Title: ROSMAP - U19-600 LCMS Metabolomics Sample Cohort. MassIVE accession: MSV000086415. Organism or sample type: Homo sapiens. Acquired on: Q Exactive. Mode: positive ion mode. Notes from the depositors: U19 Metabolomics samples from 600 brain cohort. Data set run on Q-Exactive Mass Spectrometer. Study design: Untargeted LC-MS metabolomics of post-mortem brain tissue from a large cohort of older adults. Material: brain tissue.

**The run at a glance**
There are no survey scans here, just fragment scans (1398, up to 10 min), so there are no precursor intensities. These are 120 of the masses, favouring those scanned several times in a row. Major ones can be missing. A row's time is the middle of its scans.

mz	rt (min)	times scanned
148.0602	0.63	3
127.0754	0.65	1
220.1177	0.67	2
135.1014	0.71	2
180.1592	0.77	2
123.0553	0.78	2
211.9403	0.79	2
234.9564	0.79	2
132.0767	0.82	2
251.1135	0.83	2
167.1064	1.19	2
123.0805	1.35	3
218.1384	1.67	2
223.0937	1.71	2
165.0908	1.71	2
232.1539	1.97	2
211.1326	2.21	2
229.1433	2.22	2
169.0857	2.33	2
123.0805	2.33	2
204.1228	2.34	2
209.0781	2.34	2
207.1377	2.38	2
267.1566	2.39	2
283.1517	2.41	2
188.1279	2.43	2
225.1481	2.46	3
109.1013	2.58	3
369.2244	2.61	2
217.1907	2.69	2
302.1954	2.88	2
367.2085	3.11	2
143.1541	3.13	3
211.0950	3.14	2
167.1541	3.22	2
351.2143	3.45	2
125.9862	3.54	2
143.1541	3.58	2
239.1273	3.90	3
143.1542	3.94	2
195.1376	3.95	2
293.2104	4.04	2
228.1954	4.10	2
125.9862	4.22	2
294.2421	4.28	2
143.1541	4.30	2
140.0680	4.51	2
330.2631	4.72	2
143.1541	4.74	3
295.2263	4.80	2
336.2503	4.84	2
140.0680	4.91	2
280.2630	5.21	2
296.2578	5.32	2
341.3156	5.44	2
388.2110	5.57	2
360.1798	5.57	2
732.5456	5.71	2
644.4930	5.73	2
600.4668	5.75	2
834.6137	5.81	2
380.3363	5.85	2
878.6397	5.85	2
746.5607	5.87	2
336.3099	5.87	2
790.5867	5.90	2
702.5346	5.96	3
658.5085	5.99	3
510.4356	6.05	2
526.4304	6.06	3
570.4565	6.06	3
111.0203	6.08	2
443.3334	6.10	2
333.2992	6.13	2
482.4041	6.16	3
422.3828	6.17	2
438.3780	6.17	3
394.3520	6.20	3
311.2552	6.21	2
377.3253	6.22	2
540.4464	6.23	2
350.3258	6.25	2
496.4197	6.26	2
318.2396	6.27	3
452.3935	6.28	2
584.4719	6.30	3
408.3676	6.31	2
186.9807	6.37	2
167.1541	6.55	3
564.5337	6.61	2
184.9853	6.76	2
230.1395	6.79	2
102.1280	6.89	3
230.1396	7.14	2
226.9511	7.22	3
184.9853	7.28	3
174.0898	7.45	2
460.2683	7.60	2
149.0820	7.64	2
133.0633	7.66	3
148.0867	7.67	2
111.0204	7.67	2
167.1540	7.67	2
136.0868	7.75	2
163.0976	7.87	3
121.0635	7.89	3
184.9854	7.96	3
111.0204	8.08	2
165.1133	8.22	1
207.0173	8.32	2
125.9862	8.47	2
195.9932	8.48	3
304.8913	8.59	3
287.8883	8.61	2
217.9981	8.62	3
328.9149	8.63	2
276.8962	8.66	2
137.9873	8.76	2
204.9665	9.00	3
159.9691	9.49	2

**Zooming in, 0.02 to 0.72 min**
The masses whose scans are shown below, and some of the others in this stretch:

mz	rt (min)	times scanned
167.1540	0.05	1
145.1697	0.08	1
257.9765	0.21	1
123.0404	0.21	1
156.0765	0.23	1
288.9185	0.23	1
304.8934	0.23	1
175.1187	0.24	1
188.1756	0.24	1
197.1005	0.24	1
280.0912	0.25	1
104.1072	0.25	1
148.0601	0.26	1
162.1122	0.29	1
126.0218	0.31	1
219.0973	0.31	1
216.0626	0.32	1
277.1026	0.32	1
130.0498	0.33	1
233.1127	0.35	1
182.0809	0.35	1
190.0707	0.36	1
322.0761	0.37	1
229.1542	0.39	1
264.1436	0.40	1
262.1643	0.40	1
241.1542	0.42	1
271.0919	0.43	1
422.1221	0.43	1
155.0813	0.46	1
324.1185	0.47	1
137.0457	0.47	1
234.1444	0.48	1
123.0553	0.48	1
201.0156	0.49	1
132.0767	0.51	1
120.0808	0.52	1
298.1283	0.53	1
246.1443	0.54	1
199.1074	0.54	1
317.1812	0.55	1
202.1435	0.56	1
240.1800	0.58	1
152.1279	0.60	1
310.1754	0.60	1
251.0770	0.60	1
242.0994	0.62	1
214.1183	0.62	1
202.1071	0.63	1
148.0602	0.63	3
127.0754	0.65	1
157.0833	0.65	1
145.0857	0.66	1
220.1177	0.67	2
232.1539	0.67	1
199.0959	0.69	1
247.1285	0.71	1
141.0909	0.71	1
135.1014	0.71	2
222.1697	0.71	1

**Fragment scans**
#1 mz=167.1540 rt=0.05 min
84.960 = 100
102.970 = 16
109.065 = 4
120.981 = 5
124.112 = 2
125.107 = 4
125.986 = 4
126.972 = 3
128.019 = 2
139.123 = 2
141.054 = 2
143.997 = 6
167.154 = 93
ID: Best ion formula, uncertain: C10H19N2+. This spectrum alone may not be enough to confirm it. Some main peaks are unassigned, so the spectrum may be mixed.

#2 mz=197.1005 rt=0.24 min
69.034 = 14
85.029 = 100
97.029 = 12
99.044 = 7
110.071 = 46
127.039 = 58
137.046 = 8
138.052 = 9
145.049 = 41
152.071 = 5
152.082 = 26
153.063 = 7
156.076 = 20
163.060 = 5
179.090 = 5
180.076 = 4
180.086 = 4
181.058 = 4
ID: Fragments with one fitting formula: 137.046 C5H5N4O+.

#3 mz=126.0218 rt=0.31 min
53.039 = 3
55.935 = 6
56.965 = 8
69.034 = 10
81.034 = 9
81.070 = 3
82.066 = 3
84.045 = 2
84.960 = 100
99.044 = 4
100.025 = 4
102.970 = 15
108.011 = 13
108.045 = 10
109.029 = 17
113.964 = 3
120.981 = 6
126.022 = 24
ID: Composition C2H8NO3S+; not identified further. Some main peaks are unassigned, so the spectrum may be mixed.

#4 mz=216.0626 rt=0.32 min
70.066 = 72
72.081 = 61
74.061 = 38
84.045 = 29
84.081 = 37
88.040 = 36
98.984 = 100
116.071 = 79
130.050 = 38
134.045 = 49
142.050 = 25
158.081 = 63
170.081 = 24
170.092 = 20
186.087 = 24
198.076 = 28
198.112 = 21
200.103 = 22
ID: [M+H]+ of C5H14NO6P, probably glycerol-3-phosphoethanolamine, NCCOP(=O)(O)OCC(O)CO. A better scan would help confirm this.
Possible structures for C5H14NO6P [M+H]+ (probability):
  glycerol-3-phosphoethanolamine, NCCOP(=O)(O)OCC(O)CO (0.82)
  other (0.18)
Peaks:
  70.066 = C4H8N+
  72.081 = C4H10N+
  74.061 = C3H8NO+
  84.045 = C4H6NO+
  84.081 = C5H10N+
  88.040 = C3H6NO2+
  98.984 = H4O4P+
  116.071 = C5H10NO2+
  130.050 = C5H8NO3+

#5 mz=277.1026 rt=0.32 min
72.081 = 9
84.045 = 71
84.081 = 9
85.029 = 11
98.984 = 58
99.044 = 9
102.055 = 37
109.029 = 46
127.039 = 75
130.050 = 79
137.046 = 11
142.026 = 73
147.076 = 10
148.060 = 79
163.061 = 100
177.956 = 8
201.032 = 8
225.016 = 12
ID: [M+H]+ of C10H16N2O7; best candidate, uncertain: .gamma.-Glutamyl-L-glutamic Acid, NC(CCC(=O)NC(CCC(=O)O)C(=O)O)C(=O)O. Class: Carboxylic acids and derivatives.
Possible structures for C10H16N2O7 [M+H]+ (probability):
  .gamma.-Glutamyl-L-glutamic Acid, NC(CCC(=O)NC(CCC(=O)O)C(=O)O)C(=O)O (0.57)
  Glu-glu, NC(CCC(=O)O)C(=O)NC(CCC(=O)O)C(=O)O (0.11)
  2-[(4-amino-1-carboxy-4-oxobutyl)amino]pentanedioic acid, NC(=O)CCC(NC(CCC(=O)O)C(=O)O)C(=O)O (0.03)
  other (0.29)
Peaks:
  72.081 = C4H10N+
  84.045 = C4H6NO+
  84.081 = C5H10N+
  85.029 = C4H5O2+
  99.044 = C5H7O2+
  102.055 = C4H8NO2+
  109.029 = C6H5O2+
  127.039 = C6H7O3+
  130.050 = C5H8NO3+
  142.026 = C6H6O4+•
  147.076 = C5H11N2O3+
  148.060 = C5H10NO4+
  163.061 = C6H11O5+

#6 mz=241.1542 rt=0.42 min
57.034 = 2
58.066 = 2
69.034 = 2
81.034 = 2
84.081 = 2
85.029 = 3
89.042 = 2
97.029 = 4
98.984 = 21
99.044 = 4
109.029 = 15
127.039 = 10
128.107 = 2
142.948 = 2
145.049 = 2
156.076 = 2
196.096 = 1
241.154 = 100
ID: Best ion formula, uncertain: C12H21N2O3+. A better scan would help confirm this.
Peaks:
  57.034 = C3H5O+
  58.066 = C3H8N+
  69.034 = C4H5O+
  81.034 = C5H5O+
  84.081 = C5H10N+
  85.029 = C4H5O2+
  97.029 = C5H5O2+
  99.044 = C5H7O2+
  109.029 = C6H5O2+
  127.039 = C6H7O3+
  128.107 = C7H14NO+
  196.096 = C10H14NO3+ loss of C2H7N
  241.154 = C12H21N2O3+ precursor

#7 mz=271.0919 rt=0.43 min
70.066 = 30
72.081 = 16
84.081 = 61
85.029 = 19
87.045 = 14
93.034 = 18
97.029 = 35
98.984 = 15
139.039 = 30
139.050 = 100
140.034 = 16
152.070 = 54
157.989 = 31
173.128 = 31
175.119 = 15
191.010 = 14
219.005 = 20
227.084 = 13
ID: Ion C11H15N2O6+, likely [M+H]+ of C11H14N2O6; structure open. A better scan would help confirm this.
Possible structures for C11H14N2O6 [M+H]+ (probability):
  1 Beta-ribofuranosylpyridin-4-one 3-carboxamide, NC(=O)c1cn(C2OC(CO)C(O)C2O)ccc1=O (0.11)
  other (0.89)
Peaks:
  70.066 = C4H8N+
  72.081 = C4H10N+
  84.081 = C5H10N+
  85.029 = C4H5O2+
  87.045 = C4H7O2+
  93.034 = C6H5O+
  97.029 = C5H5O2+
  139.039 = C7H7O3+
  139.050 = C6H7N2O2+
  140.034 = C6H6NO3+
  152.070 = C8H10NO2+

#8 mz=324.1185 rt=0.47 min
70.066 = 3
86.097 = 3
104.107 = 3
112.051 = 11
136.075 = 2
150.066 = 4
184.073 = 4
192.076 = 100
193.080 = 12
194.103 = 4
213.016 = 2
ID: Ion C14H18N3O6+, likely [M+H]+ of C14H17N3O6; structure open. A better scan would help confirm this.
Possible structures for C14H17N3O6 [M+H]+ (probability):
  C#CCCC(=O)Nc1ccn(C2OC(CO)C(O)C2O)c(=O)n1 (in silico) (0.15)
  other (0.85)
Peaks:
  112.051 = C4H6N3O+
  192.076 = C9H10N3O2+

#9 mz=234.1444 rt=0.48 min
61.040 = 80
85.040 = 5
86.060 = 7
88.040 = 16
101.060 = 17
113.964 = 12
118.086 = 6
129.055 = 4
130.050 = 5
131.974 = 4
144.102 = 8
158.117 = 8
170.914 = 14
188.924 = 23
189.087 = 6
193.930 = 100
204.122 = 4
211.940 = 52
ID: Fragments with one fitting formula: 144.102 C7H14NO2+, 130.050 C5H8NO3+, 118.086 C5H12NO2+, 101.060 C5H9O2+, 88.040 C3H6NO2+, 86.060 C4H8NO+.

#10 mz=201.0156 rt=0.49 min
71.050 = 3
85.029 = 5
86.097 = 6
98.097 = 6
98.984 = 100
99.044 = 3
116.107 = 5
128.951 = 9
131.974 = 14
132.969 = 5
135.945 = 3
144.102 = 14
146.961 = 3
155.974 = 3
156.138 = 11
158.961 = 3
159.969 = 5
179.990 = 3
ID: Ion C4H10O7P+, likely [M+H]+ of C4H9O7P; structure open.
Possible structures for C4H9O7P [M+H]+ (probability):
  Erythrose 4-phosphate, O=CC(O)C(O)COP(=O)(O)O (0.27)
  [(2R)-1,4-dihydroxy-3-oxobutan-2-yl] dihydrogen phosphate, O=C(CO)C(CO)OP(=O)(O)O (0.05)
  phosphono 2,3-dihydroxybutanoate, CC(O)C(O)C(=O)OP(=O)(O)O (0.03)
  other (0.65)
Peaks:
  85.029 = C4H5O2+
  98.984 = H4O4P+
  132.969 = C3H2O4P+

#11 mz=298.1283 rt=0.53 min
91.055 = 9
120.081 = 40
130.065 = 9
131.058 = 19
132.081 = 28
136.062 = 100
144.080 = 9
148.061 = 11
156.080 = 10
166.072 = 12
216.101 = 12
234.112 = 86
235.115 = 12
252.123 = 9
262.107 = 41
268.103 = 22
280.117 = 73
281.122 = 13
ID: Ion C14H20NO6+, likely [M+H]+ of C14H19NO6; structure open. Class: Carboxylic acids and derivatives.
Possible structures for C14H19NO6 [M+H]+ (probability):
  O=C(O)C(Cc1ccccc1)NCC(=O)C(O)C(O)CO (0.17)
  O=C(O)C(Cc1ccccc1)NCC1(O)OCC(O)C1O (0.14)
  other (0.69)
Peaks:
  91.055 = C7H7+
  120.081 = C8H10N+
  130.065 = C9H8N+
  132.081 = C9H10N+
  144.080 = C10H10N+
  148.061 = C5H10NO4+
  156.080 = C11H10N+
  216.101 = C13H14NO2+
  234.112 = C13H16NO3+ loss of CH2O2 + H2O
  252.123 = C13H18NO4+ loss of CH2O2
  262.107 = C14H16NO4+ loss of 2 H2O
  280.117 = C14H18NO5+ loss of H2O

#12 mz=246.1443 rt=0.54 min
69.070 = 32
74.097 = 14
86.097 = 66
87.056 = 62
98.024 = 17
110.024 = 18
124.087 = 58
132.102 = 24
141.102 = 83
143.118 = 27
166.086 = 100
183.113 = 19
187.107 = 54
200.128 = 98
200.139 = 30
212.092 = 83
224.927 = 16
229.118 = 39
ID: Ion C10H20N3O4+, likely [M+H]+ of C10H19N3O4; structure open. Class: Carboxylic acids and derivatives.
Peaks:
  69.070 = C5H9+
  74.097 = C4H12N+
  86.097 = C5H12N+
  87.056 = C3H7N2O+
  98.024 = C4H4NO2+
  110.024 = C5H4NO2+
  124.087 = C6H10N3+
  132.102 = C6H14NO2+
  141.102 = C7H13N2O+
  143.118 = C7H15N2O+
  166.086 = C9H12NO2+
  183.113 = C9H15N2O2+ loss of CH5NO2
  187.107 = C8H15N2O3+ loss of C2H5NO
  200.139 = C9H18N3O2+ loss of CH2O2
  229.118 = C10H17N2O4+ loss of NH3

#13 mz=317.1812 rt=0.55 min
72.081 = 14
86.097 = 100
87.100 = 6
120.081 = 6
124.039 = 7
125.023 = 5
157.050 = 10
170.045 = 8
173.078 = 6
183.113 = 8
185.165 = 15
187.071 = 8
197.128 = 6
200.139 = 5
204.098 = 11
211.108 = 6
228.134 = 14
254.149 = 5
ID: Ion C13H25N4O5+, likely [M+H]+ of C13H24N4O5; structure open.
Peaks:
  72.081 = C4H10N+
  86.097 = C5H12N+
  120.081 = C8H10N+
  124.039 = C6H6NO2+
  125.023 = C6H5O3+
  157.050 = C7H9O4+
  170.045 = C7H8NO4+
  183.113 = C9H15N2O2+
  185.165 = C10H21N2O+
  187.071 = C7H11N2O4+
  197.128 = C10H17N2O2+
  200.139 = C9H18N3O2+
  204.098 = C7H14N3O4+
  211.108 = C10H15N2O3+
  228.134 = C10H18N3O3+ loss of C3H7NO2
  254.149 = C12H20N3O3+ loss of CH5NO2

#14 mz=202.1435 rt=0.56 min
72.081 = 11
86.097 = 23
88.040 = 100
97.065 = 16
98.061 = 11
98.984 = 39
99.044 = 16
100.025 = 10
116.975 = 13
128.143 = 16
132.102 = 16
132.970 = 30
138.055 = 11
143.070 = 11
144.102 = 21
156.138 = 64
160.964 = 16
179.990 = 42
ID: Ion C10H20NO3+, likely [M+H]+ of C10H19NO3; structure open. Class: Carboxylic acids and derivatives.
Peaks:
  72.081 = C4H10N+
  86.097 = C5H12N+
  88.040 = C3H6NO2+
  97.065 = C6H9O+
  98.061 = C5H8NO+
  99.044 = C5H7O2+
  128.143 = C8H18N+ loss of C2H2O3
  132.102 = C6H14NO2+ loss of C4H6O
  143.070 = C7H11O3+ loss of C3H9N
  144.102 = C7H14NO2+ loss of C3H6O
  156.138 = C9H18NO+ loss of CH2O2

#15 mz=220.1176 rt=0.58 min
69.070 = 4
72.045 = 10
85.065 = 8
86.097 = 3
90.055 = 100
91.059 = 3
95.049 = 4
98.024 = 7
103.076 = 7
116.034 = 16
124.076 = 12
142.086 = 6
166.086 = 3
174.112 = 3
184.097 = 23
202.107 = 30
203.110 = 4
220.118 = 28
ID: [M+H]+, C9H17NO5, CC(C)(CO)C(O)C(=O)NCCC(=O)O, pantothenic acid [level 2]. Class: Organooxygen compounds.
Peaks:
  69.070 = C5H9+
  72.045 = C3H6NO+
  85.065 = C5H9O+
  86.097 = C5H12N+
  90.055 = C3H8NO2+
  95.049 = C6H7O+
  98.024 = C4H4NO2+
  103.076 = C5H11O2+
  116.034 = C4H6NO3+
  124.076 = C7H10NO+
  142.086 = C7H12NO2+ loss of C2H6O3
  166.086 = C9H12NO2+ loss of 3 H2O
  174.112 = C8H16NO3+ loss of CH2O2
  184.097 = C9H14NO3+ loss of 2 H2O
  202.107 = C9H16NO4+ loss of H2O
  220.118 = C9H18NO5+ precursor

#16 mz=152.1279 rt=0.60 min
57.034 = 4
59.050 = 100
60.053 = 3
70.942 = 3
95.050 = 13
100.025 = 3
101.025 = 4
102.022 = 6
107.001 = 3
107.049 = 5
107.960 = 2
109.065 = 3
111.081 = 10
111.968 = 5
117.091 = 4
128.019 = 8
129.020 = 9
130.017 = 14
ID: Ion C6H18NO3+, likely [M+NH4]+ of C6H14O3; structure open. Class: Organooxygen compounds.
Possible structures for C6H14O3 [M+NH4]+ (probability):
  poly(propylene glycol) macromolecule, CC(O)COC(C)CO (0.11)
  1,1'-oxydi-2-propanol, CC(O)COCC(C)O (0.07)
  other (0.82)
Peaks:
  59.050 = C3H7O+

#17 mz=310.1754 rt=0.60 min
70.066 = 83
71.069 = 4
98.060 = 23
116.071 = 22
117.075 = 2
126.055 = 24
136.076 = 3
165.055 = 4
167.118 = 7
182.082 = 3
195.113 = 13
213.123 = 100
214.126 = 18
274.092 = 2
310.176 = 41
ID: Likely Pro-Pro-Pro, O=C(O)C1CCCN1C(=O)C1CCCN1C(=O)C1CCCN1 or a close isomer (C15H23N3O4, [M+H]+). Class: Polypeptides.
Peaks:
  70.066 = C4H8N+
  98.060 = C5H8NO+
  116.071 = C5H10NO2+
  126.055 = C6H8NO2+
  167.118 = C9H15N2O+
  195.113 = C10H15N2O2+
  213.123 = C10H17N2O3+ loss of C5H7NO
  310.176 = C15H24N3O4+ precursor

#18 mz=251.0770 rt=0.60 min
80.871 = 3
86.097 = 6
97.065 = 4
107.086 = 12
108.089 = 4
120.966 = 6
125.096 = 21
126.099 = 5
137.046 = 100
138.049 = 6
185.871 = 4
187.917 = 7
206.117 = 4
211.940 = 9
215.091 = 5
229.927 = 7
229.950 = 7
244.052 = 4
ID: Best ion formula, uncertain: C9H16NO5S+. The selected precursor is its M+1 isotope peak.

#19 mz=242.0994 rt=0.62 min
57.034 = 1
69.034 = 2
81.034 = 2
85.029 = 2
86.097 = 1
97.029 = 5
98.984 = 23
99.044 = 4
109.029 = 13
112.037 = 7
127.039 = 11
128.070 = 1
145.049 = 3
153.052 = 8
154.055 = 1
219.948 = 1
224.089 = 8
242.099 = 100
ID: Appears at about the same time as scan 15, and together they fit one molecule, C9H17NO5, as [M+H]+ there and [M+Na]+ here. [M+Na]+ of C9H17NO5, probably pantothenic acid, CC(C)(CO)C(O)C(=O)NCCC(=O)O.
Possible structures for C9H17NO5 [M+Na]+ (probability):
  pantothenic acid, CC(C)(CO)C(O)C(=O)NCCC(=O)O (0.79)
  other (0.21)
Peaks:
  57.034 = C3H5O+
  69.034 = C4H5O+
  81.034 = C5H5O+
  85.029 = C4H5O2+
  86.097 = C5H12N+
  97.029 = C5H5O2+
  99.044 = C5H7O2+
  109.029 = C6H5O2+
  112.037 = C3H7NNaO2+
  127.039 = C6H7O3+
  128.070 = C6H10NO2+
  145.049 = C6H9O4+ loss of C3H8NNaO
  153.052 = C6H10NaO3+ loss of C3H7NO2
  224.089 = C9H15NNaO4+ loss of H2O
  242.099 = C9H17NNaO5+ precursor

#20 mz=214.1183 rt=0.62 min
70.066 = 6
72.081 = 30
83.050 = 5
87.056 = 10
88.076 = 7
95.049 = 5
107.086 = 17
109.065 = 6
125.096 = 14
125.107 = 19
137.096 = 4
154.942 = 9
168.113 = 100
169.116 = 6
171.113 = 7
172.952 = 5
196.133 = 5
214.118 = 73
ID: Ion C9H16N3O3+, likely [M+H]+ of C9H15N3O3; structure open. Class: Carboxylic acids and derivatives.
Peaks:
  70.066 = C4H8N+
  72.081 = C4H10N+
  83.050 = C5H7O+
  87.056 = C3H7N2O+
  88.076 = C4H10NO+
  95.049 = C6H7O+
  107.086 = C8H11+
  109.065 = C7H9O+
  125.096 = C8H13O+ loss of CH3N3O2
  125.107 = C7H13N2+ loss of C2H3NO3
  168.113 = C8H14N3O+ loss of CH2O2
  171.113 = C8H15N2O2+ loss of HNCO
  214.118 = C9H16N3O3+ precursor

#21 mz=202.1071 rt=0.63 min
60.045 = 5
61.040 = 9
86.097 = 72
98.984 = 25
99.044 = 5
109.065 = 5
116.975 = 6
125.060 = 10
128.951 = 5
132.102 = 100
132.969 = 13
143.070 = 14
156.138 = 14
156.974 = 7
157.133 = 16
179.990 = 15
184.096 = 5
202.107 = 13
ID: Ion C9H16NO4+, likely [M+H]+ of C9H15NO4; structure open. Class: Carboxylic acids and derivatives.
Peaks:
  60.045 = C2H6NO+
  86.097 = C5H12N+
  99.044 = C5H7O2+
  109.065 = C7H9O+ loss of C2H7NO3
  125.060 = C7H9O2+ loss of C2H7NO2
  132.102 = C6H14NO2+ loss of C3H2O2
  143.070 = C7H11O3+ loss of C2H5NO
  184.096 = C9H14NO3+ loss of H2O
  202.107 = C9H16NO4+ precursor

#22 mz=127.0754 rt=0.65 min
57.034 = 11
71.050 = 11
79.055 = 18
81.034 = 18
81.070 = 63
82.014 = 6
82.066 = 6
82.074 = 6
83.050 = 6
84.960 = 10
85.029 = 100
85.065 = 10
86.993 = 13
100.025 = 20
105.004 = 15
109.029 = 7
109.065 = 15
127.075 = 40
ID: Composition C7H11O2+; not identified further.
Peaks:
  57.034 = C3H5O+ loss of C4H6O
  71.050 = C4H7O+ loss of C3H4O
  79.055 = C6H7+ loss of CH4O2
  81.034 = C5H5O+ loss of C2H6O
  81.070 = C6H9+ loss of CH2O2
  83.050 = C5H7O+ loss of C2H4O
  85.029 = C4H5O2+ loss of C3H6
  85.065 = C5H9O+ loss of C2H2O
  109.065 = C7H9O+ loss of H2O
  127.075 = C7H11O2+ precursor

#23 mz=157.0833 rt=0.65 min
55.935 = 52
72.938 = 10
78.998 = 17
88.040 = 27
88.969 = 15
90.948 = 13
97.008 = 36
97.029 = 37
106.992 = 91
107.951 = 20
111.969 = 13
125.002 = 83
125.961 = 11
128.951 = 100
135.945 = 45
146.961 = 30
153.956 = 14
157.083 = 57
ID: Elutes with scan 16, and together they fit one molecule, C6H14O3, as [M+NH4]+ there and [M+Na]+ here. That would make the ion C6H14NaO3+.

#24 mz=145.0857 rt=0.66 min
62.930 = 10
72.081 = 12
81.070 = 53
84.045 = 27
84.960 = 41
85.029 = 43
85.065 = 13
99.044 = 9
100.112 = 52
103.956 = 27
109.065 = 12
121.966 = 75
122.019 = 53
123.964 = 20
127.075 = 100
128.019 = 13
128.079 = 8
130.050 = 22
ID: Ion C7H13O3+, likely [M+H]+ of C7H12O3; structure open. Some main peaks are unassigned, so the spectrum may be mixed.

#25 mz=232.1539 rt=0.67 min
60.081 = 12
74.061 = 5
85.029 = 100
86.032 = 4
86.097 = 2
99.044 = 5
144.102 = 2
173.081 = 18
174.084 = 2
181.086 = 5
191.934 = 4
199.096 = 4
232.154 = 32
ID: CAR 4:0, C11H21NO4, [M+H]+ (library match). Belongs to acylcarnitine.
Peaks:
  60.081 = C3H10N+
  85.029 = C4H5O2+
  144.102 = C7H14NO2+ loss of C4H8O2
  173.081 = C8H13O4+ loss of C3H9N
  232.154 = C11H22NO4+ precursor

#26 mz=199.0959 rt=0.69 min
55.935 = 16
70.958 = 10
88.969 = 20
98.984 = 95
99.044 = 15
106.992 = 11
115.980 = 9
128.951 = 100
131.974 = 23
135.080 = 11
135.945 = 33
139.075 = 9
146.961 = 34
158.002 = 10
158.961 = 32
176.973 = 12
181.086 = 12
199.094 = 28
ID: Composition C10H15O4+; not identified further. A better scan would help confirm this. Some main peaks are unassigned, so the spectrum may be mixed.

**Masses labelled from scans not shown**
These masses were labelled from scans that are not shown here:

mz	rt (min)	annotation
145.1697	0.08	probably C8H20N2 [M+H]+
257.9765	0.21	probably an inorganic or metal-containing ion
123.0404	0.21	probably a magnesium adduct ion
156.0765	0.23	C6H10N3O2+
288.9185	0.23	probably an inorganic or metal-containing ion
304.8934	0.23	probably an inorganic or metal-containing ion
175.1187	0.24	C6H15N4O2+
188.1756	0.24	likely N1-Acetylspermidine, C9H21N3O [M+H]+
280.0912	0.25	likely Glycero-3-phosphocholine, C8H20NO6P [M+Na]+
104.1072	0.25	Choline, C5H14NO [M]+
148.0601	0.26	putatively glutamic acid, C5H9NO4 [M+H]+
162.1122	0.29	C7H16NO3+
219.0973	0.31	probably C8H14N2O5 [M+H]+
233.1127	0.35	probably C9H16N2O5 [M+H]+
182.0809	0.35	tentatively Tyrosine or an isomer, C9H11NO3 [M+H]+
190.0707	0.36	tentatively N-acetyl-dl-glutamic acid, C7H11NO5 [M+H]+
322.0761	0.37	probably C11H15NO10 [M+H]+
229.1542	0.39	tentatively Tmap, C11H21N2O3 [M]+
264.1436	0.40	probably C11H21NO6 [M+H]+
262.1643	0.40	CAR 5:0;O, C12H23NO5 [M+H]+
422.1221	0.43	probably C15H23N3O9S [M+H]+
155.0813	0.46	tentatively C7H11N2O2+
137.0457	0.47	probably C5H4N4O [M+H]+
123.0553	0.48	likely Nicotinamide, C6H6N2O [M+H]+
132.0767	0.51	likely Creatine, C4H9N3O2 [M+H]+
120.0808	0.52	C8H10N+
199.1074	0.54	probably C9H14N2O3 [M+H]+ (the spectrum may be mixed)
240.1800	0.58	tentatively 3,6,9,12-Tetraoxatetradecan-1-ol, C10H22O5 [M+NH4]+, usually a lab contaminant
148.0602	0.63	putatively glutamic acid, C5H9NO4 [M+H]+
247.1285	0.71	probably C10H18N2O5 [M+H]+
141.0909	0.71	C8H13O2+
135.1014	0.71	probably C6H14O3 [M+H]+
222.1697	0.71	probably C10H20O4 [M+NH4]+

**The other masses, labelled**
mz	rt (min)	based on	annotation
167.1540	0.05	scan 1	tentatively C10H19N2+ (the spectrum may be mixed)
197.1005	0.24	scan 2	no label
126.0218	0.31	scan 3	probably C2H8NO3S+ (the spectrum may be mixed)
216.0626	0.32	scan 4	likely glycerol-3-phosphoethanolamine, C5H14NO6P [M+H]+
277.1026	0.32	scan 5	tentatively .gamma.-Glutamyl-L-glutamic Acid, C10H16N2O7 [M+H]+
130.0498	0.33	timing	probably [M+H-H2O]+ of the molecule that gives 148.0601 (putatively glutamic acid)
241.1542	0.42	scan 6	tentatively C12H21N2O3+
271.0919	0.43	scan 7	probably C11H14N2O6 [M+H]+
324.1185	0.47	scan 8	probably C14H17N3O6 [M+H]+
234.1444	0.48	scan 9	no label
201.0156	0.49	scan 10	probably C4H9O7P [M+H]+
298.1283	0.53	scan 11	probably C14H19NO6 [M+H]+
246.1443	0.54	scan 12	probably C10H19N3O4 [M+H]+
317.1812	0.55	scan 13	probably C13H24N4O5 [M+H]+
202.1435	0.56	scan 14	probably C10H19NO3 [M+H]+
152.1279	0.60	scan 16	probably C6H14O3 [M+NH4]+
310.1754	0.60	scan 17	likely Pro-Pro-Pro or an isomer, C15H23N3O4 [M+H]+
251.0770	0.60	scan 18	perhaps an isotope peak of C9H16NO5S+
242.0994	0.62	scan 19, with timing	probably [M+Na]+ of the molecule that gives 220.1177 (putatively pantothenic acid)
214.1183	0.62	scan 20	probably C9H15N3O3 [M+H]+
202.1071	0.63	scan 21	probably C9H15NO4 [M+H]+
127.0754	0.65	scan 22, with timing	probably [M+H-H2O]+ of the molecule that gives 145.0857 (C7H12O3)
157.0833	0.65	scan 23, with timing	probably [M+Na]+ of the molecule that gives 152.1279 (C6H14O3)
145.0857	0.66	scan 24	probably C7H12O3 [M+H]+ (the spectrum may be mixed)
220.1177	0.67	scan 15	putatively pantothenic acid, C9H17NO5 [M+H]+
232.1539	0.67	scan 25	putatively CAR 4:0, C11H21NO4 [M+H]+
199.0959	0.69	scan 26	probably C10H15O4+ (the spectrum may be mixed)

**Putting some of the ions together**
- At 0.26 min, 2 masses probably come from one molecule, putatively glutamic acid (C5H9NO4): 148.0601 [M+H]+ and 130.0498 [M+H-H2O]+.
- At 0.60 min, 2 masses probably come from one molecule, C6H14O3: 152.1279 [M+NH4]+ and 157.0833 [M+Na]+.
- At 0.66 min, 2 masses probably come from one molecule, C7H12O3: 145.0857 [M+H]+ and 127.0754 [M+H-H2O]+.
- At 0.67 min, 2 masses probably come from one molecule, putatively pantothenic acid (C9H17NO5): 220.1177 [M+H]+ and 242.0994 [M+Na]+.